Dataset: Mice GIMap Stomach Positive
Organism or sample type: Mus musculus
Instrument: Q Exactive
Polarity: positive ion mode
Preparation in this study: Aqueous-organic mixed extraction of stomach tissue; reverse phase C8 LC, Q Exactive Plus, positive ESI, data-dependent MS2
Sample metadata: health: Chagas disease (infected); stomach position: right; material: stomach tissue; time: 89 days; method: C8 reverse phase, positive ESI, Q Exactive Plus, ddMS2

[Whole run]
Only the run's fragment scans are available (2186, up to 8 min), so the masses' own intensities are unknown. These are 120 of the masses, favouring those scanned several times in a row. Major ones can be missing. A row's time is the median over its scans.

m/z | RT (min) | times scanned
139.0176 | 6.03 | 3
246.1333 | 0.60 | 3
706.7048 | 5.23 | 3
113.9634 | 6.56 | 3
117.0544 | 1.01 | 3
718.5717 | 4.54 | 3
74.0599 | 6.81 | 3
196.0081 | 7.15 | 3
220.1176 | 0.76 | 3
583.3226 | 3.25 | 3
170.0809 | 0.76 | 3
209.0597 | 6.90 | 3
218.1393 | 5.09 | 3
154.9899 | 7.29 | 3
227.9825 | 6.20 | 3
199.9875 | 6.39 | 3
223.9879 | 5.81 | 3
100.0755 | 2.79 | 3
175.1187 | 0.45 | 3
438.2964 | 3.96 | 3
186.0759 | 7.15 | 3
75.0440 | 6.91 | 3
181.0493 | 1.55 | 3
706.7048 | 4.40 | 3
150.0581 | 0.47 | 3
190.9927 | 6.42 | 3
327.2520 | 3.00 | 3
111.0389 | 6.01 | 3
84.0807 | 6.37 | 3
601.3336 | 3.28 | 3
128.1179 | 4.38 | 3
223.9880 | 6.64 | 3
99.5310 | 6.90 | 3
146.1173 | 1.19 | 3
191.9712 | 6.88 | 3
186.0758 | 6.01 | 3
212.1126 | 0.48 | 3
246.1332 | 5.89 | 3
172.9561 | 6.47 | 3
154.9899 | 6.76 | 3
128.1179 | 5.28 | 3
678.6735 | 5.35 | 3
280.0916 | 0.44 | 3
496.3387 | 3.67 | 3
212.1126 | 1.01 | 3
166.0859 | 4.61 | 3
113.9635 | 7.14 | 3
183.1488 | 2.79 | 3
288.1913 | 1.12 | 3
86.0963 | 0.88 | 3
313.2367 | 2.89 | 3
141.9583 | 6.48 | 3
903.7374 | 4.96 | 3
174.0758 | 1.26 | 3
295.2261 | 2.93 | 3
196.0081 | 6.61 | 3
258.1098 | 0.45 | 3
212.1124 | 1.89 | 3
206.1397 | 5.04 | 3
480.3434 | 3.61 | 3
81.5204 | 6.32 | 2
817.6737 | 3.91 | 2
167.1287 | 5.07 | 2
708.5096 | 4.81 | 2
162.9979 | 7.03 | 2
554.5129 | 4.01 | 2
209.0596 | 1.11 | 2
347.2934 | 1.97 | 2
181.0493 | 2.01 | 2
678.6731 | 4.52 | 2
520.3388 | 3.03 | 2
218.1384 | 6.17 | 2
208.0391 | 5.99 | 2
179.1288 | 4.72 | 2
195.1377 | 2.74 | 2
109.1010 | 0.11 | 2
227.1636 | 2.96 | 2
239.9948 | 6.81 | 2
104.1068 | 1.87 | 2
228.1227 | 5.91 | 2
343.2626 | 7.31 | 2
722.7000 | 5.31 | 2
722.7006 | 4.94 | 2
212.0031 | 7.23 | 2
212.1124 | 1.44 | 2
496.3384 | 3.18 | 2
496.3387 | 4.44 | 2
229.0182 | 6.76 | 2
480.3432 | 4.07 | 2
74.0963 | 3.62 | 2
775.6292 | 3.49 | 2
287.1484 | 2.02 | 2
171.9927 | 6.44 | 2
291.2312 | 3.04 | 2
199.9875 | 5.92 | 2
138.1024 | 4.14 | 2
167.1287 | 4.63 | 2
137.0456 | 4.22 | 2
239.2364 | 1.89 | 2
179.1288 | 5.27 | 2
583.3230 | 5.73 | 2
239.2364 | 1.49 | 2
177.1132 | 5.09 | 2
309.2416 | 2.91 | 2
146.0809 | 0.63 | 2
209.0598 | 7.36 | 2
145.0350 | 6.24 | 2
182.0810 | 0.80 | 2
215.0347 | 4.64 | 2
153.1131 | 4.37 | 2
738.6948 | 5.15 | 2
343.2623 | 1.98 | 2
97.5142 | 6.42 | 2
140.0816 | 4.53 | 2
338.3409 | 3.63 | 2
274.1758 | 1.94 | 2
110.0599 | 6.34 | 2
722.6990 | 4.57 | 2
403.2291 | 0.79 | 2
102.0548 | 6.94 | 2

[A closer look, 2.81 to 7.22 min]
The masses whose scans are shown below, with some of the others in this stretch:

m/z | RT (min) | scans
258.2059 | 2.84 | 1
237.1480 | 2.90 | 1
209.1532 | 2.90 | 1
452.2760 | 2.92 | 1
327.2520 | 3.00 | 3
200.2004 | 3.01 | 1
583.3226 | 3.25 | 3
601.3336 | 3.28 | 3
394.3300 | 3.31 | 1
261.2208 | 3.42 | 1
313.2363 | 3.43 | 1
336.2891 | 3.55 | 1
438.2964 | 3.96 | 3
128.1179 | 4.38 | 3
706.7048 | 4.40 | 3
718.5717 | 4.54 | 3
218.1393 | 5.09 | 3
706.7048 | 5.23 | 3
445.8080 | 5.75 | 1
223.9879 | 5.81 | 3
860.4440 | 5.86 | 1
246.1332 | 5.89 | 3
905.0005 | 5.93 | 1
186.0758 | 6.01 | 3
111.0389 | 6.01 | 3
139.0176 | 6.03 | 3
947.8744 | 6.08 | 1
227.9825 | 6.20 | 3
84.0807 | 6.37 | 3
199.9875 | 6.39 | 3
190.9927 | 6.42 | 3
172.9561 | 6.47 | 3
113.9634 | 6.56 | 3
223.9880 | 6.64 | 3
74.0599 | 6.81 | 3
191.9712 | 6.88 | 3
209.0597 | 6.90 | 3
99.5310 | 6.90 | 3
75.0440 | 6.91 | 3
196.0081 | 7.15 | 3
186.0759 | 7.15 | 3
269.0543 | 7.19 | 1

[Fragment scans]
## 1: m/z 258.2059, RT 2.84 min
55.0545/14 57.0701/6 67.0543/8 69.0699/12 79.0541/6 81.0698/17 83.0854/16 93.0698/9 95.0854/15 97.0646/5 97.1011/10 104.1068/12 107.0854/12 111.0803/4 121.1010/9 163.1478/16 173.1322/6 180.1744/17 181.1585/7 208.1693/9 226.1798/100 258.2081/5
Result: The ion is C14H28NO3+. Class: Fatty Acyls.
Annotated peaks: 55.0545 C4H7+ | 57.0701 C4H9+ | 67.0543 C5H7+ loss of C9H21NO3 | 69.0699 C5H9+ loss of C9H19NO3 | 79.0541 C6H7+ | 81.0698 C6H9+ loss of C8H19NO3 | 83.0854 C6H11+ loss of C8H17NO3 | 93.0698 C7H9+ | 95.0854 C7H11+ loss of C7H17NO3 | 97.0646 C6H9O+ loss of C8H19NO2 | 97.1011 C7H13+ loss of C7H15NO3 | 104.1068 C5H14NO+ loss of C9H14O2 | 107.0854 C8H11+ | 111.0803 C7H11O+ loss of C7H17NO2 | 121.1010 C9H13+ | 163.1478 C12H19+ | 173.1322 C13H17+ | 180.1744 C12H22N+ loss of C2H6O3 | 181.1585 C12H21O+ loss of C2H7NO2 | 208.1693 C13H22NO+ | 226.1798 C13H24NO2+ loss of CH4O | 258.2081 precursor

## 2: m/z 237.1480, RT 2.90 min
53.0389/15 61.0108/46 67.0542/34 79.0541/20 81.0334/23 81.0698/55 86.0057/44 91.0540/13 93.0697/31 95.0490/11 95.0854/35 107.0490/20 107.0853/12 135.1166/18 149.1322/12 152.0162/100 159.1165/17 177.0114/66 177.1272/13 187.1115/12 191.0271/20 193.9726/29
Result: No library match. No formula scored well. Losses from the precursor: C2H4O2 to 177.1272. Low-mass fragments fit 159.1165 C12H15+, 149.1322 C11H17+, 135.1166 C10H15+, 107.0853 C8H11+, 107.0490 C7H7O+, 95.0854 C7H11+, 95.0490 C6H7O+, 93.0697 C7H9+, 91.0540 C7H7+, 81.0698 C6H9+, 81.0334 C5H5O+, 79.0541 C6H7+, 67.0542 C5H7+, 53.0389 C4H5+.

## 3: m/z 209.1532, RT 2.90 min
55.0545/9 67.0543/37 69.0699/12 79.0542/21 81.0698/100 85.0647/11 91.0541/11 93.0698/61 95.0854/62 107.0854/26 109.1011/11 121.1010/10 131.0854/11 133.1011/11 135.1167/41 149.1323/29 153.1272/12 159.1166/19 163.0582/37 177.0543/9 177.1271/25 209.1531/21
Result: The ion is C13H21O2+.
Annotated peaks: 55.0545 C4H7+ loss of C9H14O2 | 67.0543 C5H7+ loss of C8H14O2 | 69.0699 C5H9+ loss of C8H12O2 | 79.0542 C6H7+ loss of C7H14O2 | 81.0698 C6H9+ loss of C7H12O2 | 85.0647 C5H9O+ loss of C8H12O | 91.0541 C7H7+ loss of C6H14O2 | 93.0698 C7H9+ loss of C6H12O2 | 95.0854 C7H11+ loss of C6H10O2 | 107.0854 C8H11+ loss of C5H10O2 | 109.1011 C8H13+ loss of C5H8O2 | 121.1010 C9H13+ loss of C4H8O2 | 131.0854 C10H11+ | 133.1011 C10H13+ loss of C3H8O2 | 135.1167 C10H15+ loss of C3H6O2 | 149.1323 C11H17+ loss of C2H4O2 | 153.1272 C10H17O+ loss of C3H4O | 159.1166 C12H15+ | 177.1271 C12H17O+ loss of CH4O | 209.1531 precursor

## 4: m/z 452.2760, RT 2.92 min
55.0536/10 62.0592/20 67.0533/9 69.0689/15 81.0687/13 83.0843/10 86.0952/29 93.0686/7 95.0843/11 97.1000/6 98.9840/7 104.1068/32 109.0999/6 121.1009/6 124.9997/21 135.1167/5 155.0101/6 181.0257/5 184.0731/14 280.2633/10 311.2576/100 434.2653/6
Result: The ion is C21H43NO7P+. Class: Glycerophospholipids.
Annotated peaks: 55.0536 C4H7+ | 62.0592 C2H8NO+ | 67.0533 C5H7+ | 69.0689 C5H9+ | 98.9840 H4O4P+ | 104.1068 C5H14NO+ | 121.1009 C9H13+ | 124.9997 C2H6O4P+ | 135.1167 C10H15+ | 155.0101 C3H8O5P+ | 181.0257 C5H10O5P+ | 184.0731 C5H15NO4P+ | 280.2633 C18H34NO+ loss of C3H9O6P | 311.2576 C19H35O3+ loss of C2H8NO4P | 434.2653 C21H41NO6P+ loss of H2O

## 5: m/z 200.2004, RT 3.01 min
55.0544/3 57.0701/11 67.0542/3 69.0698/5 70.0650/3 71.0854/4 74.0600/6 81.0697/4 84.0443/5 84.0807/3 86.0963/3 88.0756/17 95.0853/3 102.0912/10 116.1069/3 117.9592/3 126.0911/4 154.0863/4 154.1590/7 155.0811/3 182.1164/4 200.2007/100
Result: [M+H]+ of C12H25NO; a weak lead is Dodecanamide, CCCCCCCCCCCC(N)=O or something close to it.
Annotated peaks: 55.0544 C4H7+ loss of C8H19NO | 57.0701 C4H9+ loss of C8H17NO | 67.0542 C5H7+ | 69.0698 C5H9+ loss of C7H17NO | 70.0650 C4H8N+ loss of C8H18O | 71.0854 C5H11+ loss of C7H15NO | 74.0600 C3H8NO+ loss of C9H18 | 81.0697 C6H9+ | 84.0807 C5H10N+ loss of C7H16O | 86.0963 C5H12N+ loss of C7H14O | 88.0756 C4H10NO+ loss of C8H16 | 95.0853 C7H11+ | 102.0912 C5H12NO+ loss of C7H14 | 116.1069 C6H14NO+ loss of C6H12 | 154.1590 C10H20N+ loss of C2H6O | 200.2007 precursor

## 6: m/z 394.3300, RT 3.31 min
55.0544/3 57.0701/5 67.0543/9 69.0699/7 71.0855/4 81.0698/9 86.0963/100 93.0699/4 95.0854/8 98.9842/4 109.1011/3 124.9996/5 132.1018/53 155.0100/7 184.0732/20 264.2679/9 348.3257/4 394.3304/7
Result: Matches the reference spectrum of FA 18:2 amide of leucine: C24H43NO3, ion [M+H]+. The chain is known only by its carbons and double bonds. Compound class: N-acyl amide.
Annotated peaks: 55.0544 C4H7+ | 57.0701 C4H9+ | 67.0543 C5H7+ | 69.0699 C5H9+ | 71.0855 C5H11+ | 81.0698 C6H9+ | 86.0963 C5H12N+ | 93.0699 C7H9+ | 95.0854 C7H11+ | 109.1011 C8H13+ | 132.1018 C6H14NO2+ | 264.2679 C18H34N+ loss of C6H10O3 | 348.3257 C23H42NO+ loss of CH2O2 | 394.3304 precursor

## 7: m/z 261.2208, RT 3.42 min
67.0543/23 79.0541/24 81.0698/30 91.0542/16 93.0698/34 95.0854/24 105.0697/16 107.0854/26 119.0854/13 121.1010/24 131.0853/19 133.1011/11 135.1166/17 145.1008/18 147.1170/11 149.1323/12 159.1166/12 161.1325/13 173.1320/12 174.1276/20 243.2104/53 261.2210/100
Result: C18H30O2, seen as [M+H-H2O]+: FA 18:3. (fatty acid).
Annotated peaks: 67.0543 C5H7+ loss of C13H22O | 79.0541 C6H7+ loss of C12H22O | 81.0698 C6H9+ loss of C12H20O | 91.0542 C7H7+ loss of C11H22O | 93.0698 C7H9+ loss of C11H20O | 95.0854 C7H11+ loss of C11H18O | 105.0697 C8H9+ loss of C10H20O | 107.0854 C8H11+ loss of C10H18O | 119.0854 C9H11+ loss of C9H18O | 121.1010 C9H13+ loss of C9H16O | 131.0853 C10H11+ loss of C8H18O | 133.1011 C10H13+ loss of C8H16O | 135.1166 C10H15+ loss of C8H14O | 145.1008 C11H13+ loss of C7H16O | 147.1170 C11H15+ loss of C7H14O | 149.1323 C11H17+ loss of C7H12O | 159.1166 C12H15+ loss of C6H14O | 161.1325 C12H17+ loss of C6H12O | 173.1320 C13H17+ loss of C5H12O | 243.2104 C18H27+ loss of H2O | 261.2210 precursor

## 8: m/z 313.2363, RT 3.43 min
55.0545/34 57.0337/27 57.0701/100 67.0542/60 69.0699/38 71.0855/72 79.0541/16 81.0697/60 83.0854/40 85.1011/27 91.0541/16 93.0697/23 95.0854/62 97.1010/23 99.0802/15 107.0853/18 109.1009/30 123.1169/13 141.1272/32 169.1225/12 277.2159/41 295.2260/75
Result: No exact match. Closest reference: 16-hydroxypalmitic acid, O=C(O)CCCCCCCCCCCCCCCO ([M+H-H2O]+ 255.2319), shifted by +58.0055 (+C2H2O2). That gives C18H33O4+. Treat the relationship as a lead only.
Annotated peaks: 55.0545 C4H7+ | 57.0337 C3H5O+ | 57.0701 C4H9+ | 67.0542 C5H7+ | 69.0699 C5H9+ | 71.0855 C5H11+ | 79.0541 C6H7+ | 81.0697 C6H9+ | 83.0854 C6H11+ | 85.1011 C6H13+ | 91.0541 C7H7+ | 93.0697 C7H9+ | 95.0854 C7H11+ | 97.1010 C7H13+ | 99.0802 C6H11O+ | 107.0853 C8H11+ | 109.1009 C8H13+ | 123.1169 C9H15+ loss of C9H18O4 | 169.1225 C10H17O2+ loss of C8H16O2 | 277.2159 C18H29O2+ loss of 2 H2O | 295.2260 C18H31O3+ loss of H2O

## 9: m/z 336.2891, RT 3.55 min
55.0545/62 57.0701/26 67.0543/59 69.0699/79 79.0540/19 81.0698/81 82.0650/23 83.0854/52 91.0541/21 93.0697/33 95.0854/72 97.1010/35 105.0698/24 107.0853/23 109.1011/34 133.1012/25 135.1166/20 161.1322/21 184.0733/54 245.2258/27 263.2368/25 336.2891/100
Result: Precursor ion composition C21H38NO2+; no structure assigned.
Annotated peaks: 55.0545 C4H7+ | 57.0701 C4H9+ | 67.0543 C5H7+ | 69.0699 C5H9+ | 79.0540 C6H7+ | 81.0698 C6H9+ | 82.0650 C5H8N+ | 83.0854 C6H11+ | 91.0541 C7H7+ | 93.0697 C7H9+ | 95.0854 C7H11+ | 97.1010 C7H13+ | 105.0698 C8H9+ | 107.0853 C8H11+ | 109.1011 C8H13+ | 133.1012 C10H13+ | 135.1166 C10H15+ | 161.1322 C12H17+ loss of C9H21NO2 | 245.2258 C18H29+ loss of C3H9NO2 | 263.2368 C18H31O+ loss of C3H7NO | 336.2891 precursor

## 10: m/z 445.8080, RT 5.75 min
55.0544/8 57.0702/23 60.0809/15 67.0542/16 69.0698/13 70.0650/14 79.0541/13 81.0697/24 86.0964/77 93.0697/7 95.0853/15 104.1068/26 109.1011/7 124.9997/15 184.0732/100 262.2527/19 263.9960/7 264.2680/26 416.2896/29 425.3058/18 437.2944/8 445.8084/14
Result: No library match. No formula scored well. Low-mass fragments fit 109.1011 C8H13+, 104.1068 C5H14NO+, 95.0853 C7H11+, 93.0697 C7H9+, 86.0964 C5H12N+, 81.0697 C6H9+, 79.0541 C6H7+, 70.0650 C4H8N+, 69.0698 C5H9+, 67.0542 C5H7+, 60.0809 C3H10N+, 57.0702 C4H9+, 55.0544 C4H7+.

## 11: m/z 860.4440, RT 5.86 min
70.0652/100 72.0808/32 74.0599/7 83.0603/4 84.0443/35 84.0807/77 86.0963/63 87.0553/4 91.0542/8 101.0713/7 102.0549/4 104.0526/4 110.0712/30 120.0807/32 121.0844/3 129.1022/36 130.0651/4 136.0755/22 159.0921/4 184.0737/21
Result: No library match. No formula scored well. Low-mass fragments fit 136.0755 C8H10NO+, 129.1022 C6H13N2O+, 120.0807 C8H10N+, 110.0712 C5H8N3+, 101.0713 C4H9N2O+, 91.0542 C7H7+, 86.0963 C5H12N+, 84.0807 C5H10N+, 84.0443 C4H6NO+, 74.0599 C3H8NO+, 72.0808 C4H10N+, 70.0652 C4H8N+.

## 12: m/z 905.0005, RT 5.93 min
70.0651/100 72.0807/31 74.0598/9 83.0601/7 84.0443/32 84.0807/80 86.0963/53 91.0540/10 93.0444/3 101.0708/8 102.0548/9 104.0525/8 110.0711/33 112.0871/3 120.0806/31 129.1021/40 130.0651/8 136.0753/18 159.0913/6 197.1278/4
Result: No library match. No formula scored well. Low-mass fragments fit 159.0913 C10H11N2+, 136.0753 C8H10NO+, 130.0651 C9H8N+, 129.1021 C6H13N2O+, 120.0806 C8H10N+, 110.0711 C5H8N3+, 102.0548 C4H8NO2+, 101.0708 C4H9N2O+, 91.0540 C7H7+, 86.0963 C5H12N+, 84.0807 C5H10N+, 84.0443 C4H6NO+, 83.0601 C4H7N2+, 74.0598 C3H8NO+, 72.0807 C4H10N+, 70.0651 C4H8N+.

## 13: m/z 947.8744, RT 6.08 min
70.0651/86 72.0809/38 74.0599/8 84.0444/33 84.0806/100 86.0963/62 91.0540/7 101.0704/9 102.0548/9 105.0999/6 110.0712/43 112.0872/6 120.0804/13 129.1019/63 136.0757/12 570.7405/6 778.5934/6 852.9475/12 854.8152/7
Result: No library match. No formula scored well. Low-mass fragments fit 136.0757 C8H10NO+, 129.1019 C6H13N2O+, 120.0804 C8H10N+, 110.0712 C5H8N3+, 102.0548 C4H8NO2+, 101.0704 C4H9N2O+, 91.0540 C7H7+, 86.0963 C5H12N+, 84.0806 C5H10N+, 84.0444 C4H6NO+, 74.0599 C3H8NO+, 72.0809 C4H10N+, 70.0651 C4H8N+.

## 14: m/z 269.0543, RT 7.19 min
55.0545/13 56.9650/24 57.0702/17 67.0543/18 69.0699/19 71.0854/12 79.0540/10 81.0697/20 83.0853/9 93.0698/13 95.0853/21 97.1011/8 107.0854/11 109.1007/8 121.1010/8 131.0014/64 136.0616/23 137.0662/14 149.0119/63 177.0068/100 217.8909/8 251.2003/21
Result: Reads as metal adduct ion.

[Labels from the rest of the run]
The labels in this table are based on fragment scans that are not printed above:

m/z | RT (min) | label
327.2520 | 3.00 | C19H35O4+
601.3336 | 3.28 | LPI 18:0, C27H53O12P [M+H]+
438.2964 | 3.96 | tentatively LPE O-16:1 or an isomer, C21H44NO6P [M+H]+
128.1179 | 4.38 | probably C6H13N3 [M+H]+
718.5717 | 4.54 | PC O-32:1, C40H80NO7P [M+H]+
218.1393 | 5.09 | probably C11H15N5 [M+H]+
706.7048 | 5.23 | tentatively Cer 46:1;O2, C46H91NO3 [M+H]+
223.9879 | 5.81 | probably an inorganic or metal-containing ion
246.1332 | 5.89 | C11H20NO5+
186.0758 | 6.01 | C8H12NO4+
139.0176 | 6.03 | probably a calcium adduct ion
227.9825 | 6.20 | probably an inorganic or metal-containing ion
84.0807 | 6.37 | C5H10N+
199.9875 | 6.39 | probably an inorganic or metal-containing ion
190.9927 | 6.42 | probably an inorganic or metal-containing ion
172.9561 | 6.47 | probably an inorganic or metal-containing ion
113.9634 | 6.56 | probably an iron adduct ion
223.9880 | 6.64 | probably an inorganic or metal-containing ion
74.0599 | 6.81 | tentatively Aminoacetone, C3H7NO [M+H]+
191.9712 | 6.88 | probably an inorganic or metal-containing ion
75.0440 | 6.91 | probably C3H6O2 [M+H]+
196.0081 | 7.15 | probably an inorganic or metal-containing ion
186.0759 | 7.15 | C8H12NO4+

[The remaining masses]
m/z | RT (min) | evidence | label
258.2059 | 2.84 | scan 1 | C14H28NO3+
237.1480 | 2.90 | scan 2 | unknown
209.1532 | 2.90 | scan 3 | C13H21O2+
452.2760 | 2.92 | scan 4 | C21H43NO7P+
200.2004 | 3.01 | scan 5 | tentatively Dodecanamide or an isomer, C12H25NO [M+H]+, usually a lab contaminant
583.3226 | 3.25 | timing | probably [M+H-H2O]+ of the molecule that gives 601.3336 (LPI 18:0)
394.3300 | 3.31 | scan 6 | putatively FA 18:2 amide of leucine, C24H43NO3 [M+H]+
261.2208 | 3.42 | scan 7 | putatively FA 18:3, C18H30O2 [M+H-H2O]+
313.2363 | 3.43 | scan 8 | C18H33O4+
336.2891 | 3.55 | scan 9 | C21H38NO2+
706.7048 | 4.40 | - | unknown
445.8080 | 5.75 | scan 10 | unknown
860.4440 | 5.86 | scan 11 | unknown
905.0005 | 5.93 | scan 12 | unknown
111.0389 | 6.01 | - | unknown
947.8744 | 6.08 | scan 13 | unknown
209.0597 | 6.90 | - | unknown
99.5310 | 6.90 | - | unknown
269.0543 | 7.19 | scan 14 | probably a metal adduct ion

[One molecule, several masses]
- At 3.28 min, 2 masses probably come from one molecule, LPI 18:0 (C27H53O12P): 601.3336 [M+H]+ and 583.3226 [M+H-H2O]+.